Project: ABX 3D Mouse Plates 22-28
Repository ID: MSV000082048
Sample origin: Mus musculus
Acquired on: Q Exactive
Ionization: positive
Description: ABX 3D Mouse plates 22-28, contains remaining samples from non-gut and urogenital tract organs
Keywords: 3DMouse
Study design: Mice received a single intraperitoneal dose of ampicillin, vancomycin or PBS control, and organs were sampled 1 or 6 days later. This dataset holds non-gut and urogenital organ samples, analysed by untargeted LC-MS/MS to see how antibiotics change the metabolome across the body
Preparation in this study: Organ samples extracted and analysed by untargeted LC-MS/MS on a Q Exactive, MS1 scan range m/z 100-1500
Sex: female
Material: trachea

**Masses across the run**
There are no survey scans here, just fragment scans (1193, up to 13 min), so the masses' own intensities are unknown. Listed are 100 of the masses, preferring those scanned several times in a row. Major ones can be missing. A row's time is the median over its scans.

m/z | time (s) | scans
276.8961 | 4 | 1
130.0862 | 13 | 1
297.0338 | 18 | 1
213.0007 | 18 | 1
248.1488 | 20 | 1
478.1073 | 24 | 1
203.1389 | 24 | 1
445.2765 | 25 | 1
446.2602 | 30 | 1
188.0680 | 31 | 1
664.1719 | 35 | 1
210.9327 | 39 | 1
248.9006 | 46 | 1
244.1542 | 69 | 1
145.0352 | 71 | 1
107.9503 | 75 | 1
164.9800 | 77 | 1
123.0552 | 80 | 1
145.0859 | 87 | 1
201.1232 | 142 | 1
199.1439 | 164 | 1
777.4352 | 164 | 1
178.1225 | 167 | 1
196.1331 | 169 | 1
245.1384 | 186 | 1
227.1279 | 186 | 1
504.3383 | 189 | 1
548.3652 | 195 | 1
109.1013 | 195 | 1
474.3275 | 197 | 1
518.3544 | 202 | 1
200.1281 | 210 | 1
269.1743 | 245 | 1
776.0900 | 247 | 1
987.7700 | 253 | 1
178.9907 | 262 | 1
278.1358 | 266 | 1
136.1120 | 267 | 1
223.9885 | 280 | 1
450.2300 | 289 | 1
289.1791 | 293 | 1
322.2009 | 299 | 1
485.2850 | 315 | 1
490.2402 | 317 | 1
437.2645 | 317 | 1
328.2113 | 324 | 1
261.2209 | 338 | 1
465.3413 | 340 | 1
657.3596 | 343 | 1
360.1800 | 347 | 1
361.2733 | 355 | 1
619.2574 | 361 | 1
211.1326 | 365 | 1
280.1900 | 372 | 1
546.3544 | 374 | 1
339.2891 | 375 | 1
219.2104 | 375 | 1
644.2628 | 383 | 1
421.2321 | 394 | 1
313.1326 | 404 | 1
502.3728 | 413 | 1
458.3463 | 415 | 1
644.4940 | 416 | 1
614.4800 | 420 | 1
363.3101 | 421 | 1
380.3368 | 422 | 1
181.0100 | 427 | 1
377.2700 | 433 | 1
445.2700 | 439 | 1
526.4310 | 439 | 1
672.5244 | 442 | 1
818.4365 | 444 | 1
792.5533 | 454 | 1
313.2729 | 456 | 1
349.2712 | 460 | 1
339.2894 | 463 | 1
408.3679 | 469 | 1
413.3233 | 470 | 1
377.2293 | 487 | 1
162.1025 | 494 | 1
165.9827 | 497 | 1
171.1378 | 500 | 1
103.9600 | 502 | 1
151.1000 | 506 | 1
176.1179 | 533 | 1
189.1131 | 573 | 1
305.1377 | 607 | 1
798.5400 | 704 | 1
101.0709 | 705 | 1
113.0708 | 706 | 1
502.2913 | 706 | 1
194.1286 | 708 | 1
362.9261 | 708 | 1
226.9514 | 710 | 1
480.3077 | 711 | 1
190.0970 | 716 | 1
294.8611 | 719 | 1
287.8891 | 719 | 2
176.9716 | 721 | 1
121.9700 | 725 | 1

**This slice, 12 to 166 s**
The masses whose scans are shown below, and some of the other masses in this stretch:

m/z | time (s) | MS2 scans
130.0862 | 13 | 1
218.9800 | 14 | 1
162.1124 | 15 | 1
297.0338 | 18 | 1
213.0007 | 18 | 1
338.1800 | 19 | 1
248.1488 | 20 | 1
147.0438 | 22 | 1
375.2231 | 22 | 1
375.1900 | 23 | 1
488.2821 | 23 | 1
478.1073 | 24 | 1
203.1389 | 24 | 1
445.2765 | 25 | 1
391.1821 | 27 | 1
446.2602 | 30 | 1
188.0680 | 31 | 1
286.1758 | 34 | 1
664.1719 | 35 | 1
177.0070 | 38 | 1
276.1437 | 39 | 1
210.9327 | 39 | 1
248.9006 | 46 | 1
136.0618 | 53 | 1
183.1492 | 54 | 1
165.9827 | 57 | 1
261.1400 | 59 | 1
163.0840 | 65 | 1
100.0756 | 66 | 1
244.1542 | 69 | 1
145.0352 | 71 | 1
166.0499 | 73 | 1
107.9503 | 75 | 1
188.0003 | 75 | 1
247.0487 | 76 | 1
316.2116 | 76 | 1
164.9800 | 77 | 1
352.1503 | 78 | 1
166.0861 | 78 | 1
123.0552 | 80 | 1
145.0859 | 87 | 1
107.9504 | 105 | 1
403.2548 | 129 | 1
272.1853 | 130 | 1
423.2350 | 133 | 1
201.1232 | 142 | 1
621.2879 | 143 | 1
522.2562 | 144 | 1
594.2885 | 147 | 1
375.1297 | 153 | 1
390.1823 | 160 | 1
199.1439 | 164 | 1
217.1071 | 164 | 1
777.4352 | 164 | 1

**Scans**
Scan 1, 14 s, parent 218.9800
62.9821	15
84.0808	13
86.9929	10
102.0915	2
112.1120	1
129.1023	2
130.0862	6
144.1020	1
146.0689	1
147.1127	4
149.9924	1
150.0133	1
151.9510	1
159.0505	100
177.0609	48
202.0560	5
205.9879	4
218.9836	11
Reads as inorganic or metal-containing ion. This scan alone may not settle the call. (p = 0.78)

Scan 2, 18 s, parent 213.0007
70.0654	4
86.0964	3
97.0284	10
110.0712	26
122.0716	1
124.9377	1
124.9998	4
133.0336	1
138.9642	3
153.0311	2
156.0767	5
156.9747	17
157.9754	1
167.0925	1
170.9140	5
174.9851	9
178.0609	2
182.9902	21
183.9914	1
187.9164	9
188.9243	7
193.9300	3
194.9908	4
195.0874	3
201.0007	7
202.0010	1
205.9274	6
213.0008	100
Reads as metal adduct ion. (p = 0.59)

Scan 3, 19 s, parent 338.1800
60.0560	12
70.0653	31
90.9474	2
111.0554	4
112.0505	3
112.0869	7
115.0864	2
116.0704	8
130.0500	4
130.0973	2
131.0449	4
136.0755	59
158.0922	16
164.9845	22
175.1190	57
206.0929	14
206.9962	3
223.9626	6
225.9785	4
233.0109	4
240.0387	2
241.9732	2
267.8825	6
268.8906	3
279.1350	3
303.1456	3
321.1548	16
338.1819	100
Likely Kyotorphin, N=C(N)NCCCC(NC(=O)C(N)Cc1ccc(O)cc1)C(=O)O or a close isomer (C15H23N5O4, [M+H]+). (p = 0.79). Class: Carboxylic acids and derivatives.
Peak formulas, by exact mass: 338.1819 precursor | 321.1548 C15H21N4O4+ loss of NH3 | 303.1456 C15H19N4O3+ loss of H2O + NH3 | 206.0929 C10H12N3O2+ | 175.1190 C6H15N4O2+ | 158.0922 C6H12N3O2+ | 136.0755 C8H10NO+ | 131.0449 C4H7N2O3+ | 130.0973 C5H12N3O+ | 130.0500 C5H8NO3+ | 116.0704 C5H10NO2+ | 112.0869 C5H10N3+ | 112.0505 C4H6N3O+ | 111.0554 C5H7N2O+ | 70.0653 C4H8N+

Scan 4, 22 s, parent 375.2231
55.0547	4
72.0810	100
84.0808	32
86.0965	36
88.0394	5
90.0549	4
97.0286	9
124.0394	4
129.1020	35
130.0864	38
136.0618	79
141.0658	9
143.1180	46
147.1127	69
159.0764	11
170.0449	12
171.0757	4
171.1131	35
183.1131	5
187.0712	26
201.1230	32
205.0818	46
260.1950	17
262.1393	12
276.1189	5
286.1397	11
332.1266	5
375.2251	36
Tentative composition C16H31N4O6+. (p = 0.59).
Chance of each structure for C16H30N4O6 [M+H]+: glutamylvalyllysine, CC(C)C(NC(=O)C(N)CCC(=O)O)C(=O)NC(CCCCN)C(=O)O 16% | aspartylisoleucyllysine, CCC(C)C(NC(=O)C(N)CC(=O)O)C(=O)NC(CCCCN)C(=O)O 7% | leucylaspartyllysine, CC(C)CC(N)C(=O)NC(CC(=O)O)C(=O)NC(CCCCN)C(=O)O 4% | other 73%
Peak formulas, by exact mass: 375.2251 precursor | 286.1397 C12H20N3O5+ loss of C4H11NO | 276.1189 C10H18N3O6+ loss of C6H13N | 262.1393 C10H20N3O5+ | 205.0818 C7H13N2O5+ | 201.1230 C9H17N2O3+ | 187.0712 C7H11N2O4+ | 183.1131 C9H15N2O2+ | 171.1131 C8H15N2O2+ | 170.0449 C7H8NO4+ | 159.0764 C6H11N2O3+ | 147.1127 C6H15N2O2+ | 143.1180 C7H15N2O+ | 141.0658 C6H9N2O2+ | 130.0864 C6H12NO2+ | 129.1020 C6H13N2O+ | 124.0394 C6H6NO2+ | 97.0286 C5H5O2+ | 90.0549 C3H8NO2+ | 88.0394 C3H6NO2+ | 86.0965 C5H12N+ | 84.0808 C5H10N+ | 72.0810 C4H10N+ | 55.0547 C4H7+

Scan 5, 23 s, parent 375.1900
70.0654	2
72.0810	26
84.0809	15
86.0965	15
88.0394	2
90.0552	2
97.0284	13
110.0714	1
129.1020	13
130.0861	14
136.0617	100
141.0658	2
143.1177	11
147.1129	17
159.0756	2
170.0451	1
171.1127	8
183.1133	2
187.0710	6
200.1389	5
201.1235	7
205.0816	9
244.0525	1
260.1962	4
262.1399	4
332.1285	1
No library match. No formula scored well. Fragments with one fitting formula: 171.1127 C8H15N2O2+, 147.1129 C6H15N2O2+, 143.1177 C7H15N2O+, 136.0617 C5H6N5+, 130.0861 C6H12NO2+, 129.1020 C6H13N2O+, 97.0284 C5H5O2+, 86.0965 C5H12N+, 84.0809 C5H10N+, 72.0810 C4H10N+. Commonly read as 136.0617 (protonated adenine), 84.0809 (lysine or pipecolate immonium), though other structures fit.

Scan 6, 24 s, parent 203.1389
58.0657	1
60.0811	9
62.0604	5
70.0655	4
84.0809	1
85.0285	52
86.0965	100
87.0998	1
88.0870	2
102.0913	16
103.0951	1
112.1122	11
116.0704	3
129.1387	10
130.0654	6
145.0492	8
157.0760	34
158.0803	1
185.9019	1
Likely formula C9H18N2O3 ([M+H]+, ion C9H19N2O3+). (p = 0.76). Class: Carboxylic acids and derivatives.
Peak formulas, by exact mass: 129.1387 C7H17N2+ loss of C2H2O3 | 112.1122 C7H14N+ loss of C2H5NO3 | 102.0913 C5H12NO+ | 86.0965 C5H12N+ | 85.0285 C4H5O2+ | 70.0655 C4H8N+ | 62.0604 C2H8NO+ | 60.0811 C3H10N+

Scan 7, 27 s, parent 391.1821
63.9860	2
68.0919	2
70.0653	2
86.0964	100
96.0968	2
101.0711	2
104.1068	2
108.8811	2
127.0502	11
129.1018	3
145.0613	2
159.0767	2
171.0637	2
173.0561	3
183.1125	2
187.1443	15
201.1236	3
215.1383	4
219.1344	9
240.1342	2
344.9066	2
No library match. Tentative formulas, best first: C15H27N4O8+ 0.23. Fragments with one fitting formula: 127.0502 C5H7N2O2+, 86.0964 C5H12N+. Commonly read as 86.0964 (leucine or isoleucine immonium), though other structures fit.

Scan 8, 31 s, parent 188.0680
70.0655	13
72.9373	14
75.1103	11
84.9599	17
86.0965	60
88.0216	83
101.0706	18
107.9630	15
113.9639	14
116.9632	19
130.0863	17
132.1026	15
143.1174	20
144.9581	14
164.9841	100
The ion is C9H11NNaO2+. This ion alone may not settle the call. Some main peaks are unassigned, so the spectrum may be mixed.

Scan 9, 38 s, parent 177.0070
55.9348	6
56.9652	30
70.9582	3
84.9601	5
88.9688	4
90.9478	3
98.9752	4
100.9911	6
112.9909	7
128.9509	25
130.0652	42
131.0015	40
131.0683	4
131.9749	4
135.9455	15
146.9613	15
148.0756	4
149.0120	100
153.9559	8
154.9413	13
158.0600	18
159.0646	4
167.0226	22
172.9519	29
Reads as metal adduct ion. (p = 0.88)

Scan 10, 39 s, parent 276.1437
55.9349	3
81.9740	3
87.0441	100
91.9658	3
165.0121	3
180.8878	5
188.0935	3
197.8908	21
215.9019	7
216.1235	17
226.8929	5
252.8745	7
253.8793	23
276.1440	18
Likely 2-[bis(2-acetyloxyethyl)amino]ethyl acetate, CC(=O)OCCN(CCOC(C)=O)CCOC(C)=O (C12H21NO6, [M+H]+). (p = 0.73).
Chance of each structure for C12H21NO6 [M+H]+: 2-[bis(2-acetyloxyethyl)amino]ethyl acetate, CC(=O)OCCN(CCOC(C)=O)CCOC(C)=O 73% | other 27%
Peak formulas, by exact mass: 276.1440 precursor | 216.1235 C10H18NO4+ (*CCN(CCOC(C)=O)CCOC(C)=O) | 87.0441 C4H7O2+ (*CCOC(C)=O)

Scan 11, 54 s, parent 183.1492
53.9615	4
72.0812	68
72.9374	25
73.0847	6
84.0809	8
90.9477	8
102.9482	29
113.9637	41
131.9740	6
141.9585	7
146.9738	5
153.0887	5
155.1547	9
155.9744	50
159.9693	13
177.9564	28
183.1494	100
Tentative composition C10H19N2O+. Some main peaks are unassigned, so the spectrum may be mixed.

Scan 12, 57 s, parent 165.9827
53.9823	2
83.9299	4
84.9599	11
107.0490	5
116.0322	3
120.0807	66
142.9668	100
Reads as inorganic or metal-containing ion. (p = 0.80)

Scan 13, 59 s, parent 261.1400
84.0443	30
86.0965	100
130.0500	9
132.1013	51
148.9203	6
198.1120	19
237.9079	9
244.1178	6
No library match. No formula scored well. Fragments with one fitting formula: 86.0965 C5H12N+. Commonly read as 86.0965 (leucine or isoleucine immonium), though other structures fit.

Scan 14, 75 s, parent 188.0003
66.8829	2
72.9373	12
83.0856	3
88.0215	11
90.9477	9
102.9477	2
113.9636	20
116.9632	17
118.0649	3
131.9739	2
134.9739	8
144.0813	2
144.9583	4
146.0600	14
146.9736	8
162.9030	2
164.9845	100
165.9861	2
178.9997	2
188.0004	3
Reads as inorganic or metal-containing ion. (p = 0.80)

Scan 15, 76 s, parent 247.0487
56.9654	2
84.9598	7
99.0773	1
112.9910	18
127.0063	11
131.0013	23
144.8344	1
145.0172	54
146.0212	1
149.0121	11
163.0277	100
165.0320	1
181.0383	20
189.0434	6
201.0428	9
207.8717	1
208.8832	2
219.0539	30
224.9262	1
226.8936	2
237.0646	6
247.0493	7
Reads as metal adduct ion. (p = 0.93)

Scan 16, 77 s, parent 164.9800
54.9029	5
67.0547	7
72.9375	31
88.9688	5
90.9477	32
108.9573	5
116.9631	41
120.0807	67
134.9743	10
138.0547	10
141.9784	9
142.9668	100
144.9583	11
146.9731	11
Reads as inorganic or metal-containing ion. (p = 0.80)

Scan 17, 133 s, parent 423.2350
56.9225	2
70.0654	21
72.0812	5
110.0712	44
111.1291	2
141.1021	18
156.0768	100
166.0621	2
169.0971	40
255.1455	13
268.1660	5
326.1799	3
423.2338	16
Likely formula C19H30N6O5 ([M+H]+, ion C19H31N6O5+). (p = 0.87). Class: Polypeptides.
Chance of each structure for C19H30N6O5 [M+H]+: CC(NC(=O)C1CCCN1)C(=O)NC(C(=O)NC(Cc1cnc[nH]1)C(=O)O)C(C)C (in silico) 13% | CC(N)C(=O)N1CCCC1C(=O)NC(C(=O)NC(Cc1cnc[nH]1)C(=O)O)C(C)C (in silico) 8% | other 79%
Peak formulas, by exact mass: 423.2338 precursor | 268.1660 C13H22N3O3+ | 255.1455 C11H19N4O3+ | 169.0971 C8H13N2O2+ | 156.0768 C6H10N3O2+ | 141.1021 C7H13N2O+ | 110.0712 C5H8N3+ | 72.0812 C4H10N+ | 70.0654 C4H8N+

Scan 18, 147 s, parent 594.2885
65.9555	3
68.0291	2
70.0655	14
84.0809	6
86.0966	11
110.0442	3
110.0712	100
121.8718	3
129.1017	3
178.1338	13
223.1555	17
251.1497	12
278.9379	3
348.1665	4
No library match. No formula scored well. Fragments with one fitting formula: 110.0712 C5H8N3+, 86.0966 C5H12N+, 84.0809 C5H10N+, 70.0655 C4H8N+. Commonly read as 110.0712 (histidine immonium), though other structures fit.

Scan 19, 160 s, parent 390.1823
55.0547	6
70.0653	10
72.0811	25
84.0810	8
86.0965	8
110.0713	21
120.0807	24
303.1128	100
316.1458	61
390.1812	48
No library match. Tentative formulas, best first: C20H25FN3O4+ 0.12; C23H24N3O3+ 0.11. Fragments with one fitting formula: 120.0807 C8H10N+, 110.0713 C5H8N3+, 86.0965 C5H12N+, 84.0810 C5H10N+, 72.0811 C4H10N+, 70.0653 C4H8N+, 55.0547 C4H7+. Commonly read as 120.0807 (phenylalanine immonium), 110.0713 (histidine immonium), though other structures fit.

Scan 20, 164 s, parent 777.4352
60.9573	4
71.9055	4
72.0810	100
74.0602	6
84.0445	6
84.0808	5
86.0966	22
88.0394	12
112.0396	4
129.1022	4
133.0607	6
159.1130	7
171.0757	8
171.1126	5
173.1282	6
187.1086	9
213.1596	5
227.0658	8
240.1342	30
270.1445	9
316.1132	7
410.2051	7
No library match. No formula scored well. Fragments with one fitting formula: 173.1282 C8H17N2O2+, 171.1126 C8H15N2O2+, 159.1130 C7H15N2O2+, 88.0394 C3H6NO2+, 86.0966 C5H12N+, 84.0445 C4H6NO+, 74.0602 C3H8NO+, 72.0810 C4H10N+. Commonly read as 86.0966 (leucine or isoleucine immonium), though other structures fit.

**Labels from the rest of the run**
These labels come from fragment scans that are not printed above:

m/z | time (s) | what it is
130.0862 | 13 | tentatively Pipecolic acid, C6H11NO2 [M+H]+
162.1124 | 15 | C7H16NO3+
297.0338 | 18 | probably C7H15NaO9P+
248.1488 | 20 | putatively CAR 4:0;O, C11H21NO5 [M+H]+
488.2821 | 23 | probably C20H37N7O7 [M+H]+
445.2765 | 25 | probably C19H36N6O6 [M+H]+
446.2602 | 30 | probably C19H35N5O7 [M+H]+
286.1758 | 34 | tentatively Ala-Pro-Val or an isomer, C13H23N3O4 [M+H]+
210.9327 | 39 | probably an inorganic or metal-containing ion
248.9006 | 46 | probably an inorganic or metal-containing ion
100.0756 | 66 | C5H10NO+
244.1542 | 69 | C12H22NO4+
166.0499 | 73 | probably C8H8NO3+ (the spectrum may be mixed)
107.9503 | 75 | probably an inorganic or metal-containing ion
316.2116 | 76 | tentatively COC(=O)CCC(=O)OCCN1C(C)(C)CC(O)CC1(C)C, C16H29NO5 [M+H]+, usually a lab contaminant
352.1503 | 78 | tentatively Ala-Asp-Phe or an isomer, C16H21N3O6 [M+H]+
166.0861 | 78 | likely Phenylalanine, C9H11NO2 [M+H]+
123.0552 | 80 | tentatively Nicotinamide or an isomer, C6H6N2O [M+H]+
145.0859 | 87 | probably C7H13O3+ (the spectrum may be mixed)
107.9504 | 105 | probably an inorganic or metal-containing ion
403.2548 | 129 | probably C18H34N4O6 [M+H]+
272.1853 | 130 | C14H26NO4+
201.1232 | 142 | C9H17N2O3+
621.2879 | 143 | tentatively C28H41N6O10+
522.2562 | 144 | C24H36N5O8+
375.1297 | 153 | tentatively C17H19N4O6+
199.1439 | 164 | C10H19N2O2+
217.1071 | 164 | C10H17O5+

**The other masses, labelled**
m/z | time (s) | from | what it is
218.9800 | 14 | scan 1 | probably an inorganic or metal-containing ion
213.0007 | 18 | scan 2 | probably a metal adduct ion
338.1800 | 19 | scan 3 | likely Kyotorphin or an isomer, C15H23N5O4 [M+H]+
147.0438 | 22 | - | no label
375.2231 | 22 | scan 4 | tentatively C16H31N4O6+
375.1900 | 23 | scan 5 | no label
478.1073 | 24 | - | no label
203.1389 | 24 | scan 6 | probably C9H18N2O3 [M+H]+
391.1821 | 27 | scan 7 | no label
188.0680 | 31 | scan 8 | probably C9H11NNaO2+ (the spectrum may be mixed)
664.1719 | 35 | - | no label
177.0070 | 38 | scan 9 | probably a metal adduct ion
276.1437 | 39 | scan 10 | likely 2-[bis(2-acetyloxyethyl)amino]ethyl acetate, C12H21NO6 [M+H]+, usually a lab contaminant
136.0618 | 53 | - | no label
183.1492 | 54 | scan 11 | tentatively C10H19N2O+ (the spectrum may be mixed)
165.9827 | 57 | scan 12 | probably an inorganic or metal-containing ion
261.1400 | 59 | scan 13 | no label
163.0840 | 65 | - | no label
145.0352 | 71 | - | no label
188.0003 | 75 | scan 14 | probably an inorganic or metal-containing ion
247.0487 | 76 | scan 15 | probably a metal adduct ion
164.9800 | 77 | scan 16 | probably an inorganic or metal-containing ion
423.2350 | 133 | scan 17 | probably C19H30N6O5 [M+H]+
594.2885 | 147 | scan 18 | no label
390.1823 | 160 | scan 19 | no label
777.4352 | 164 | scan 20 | no label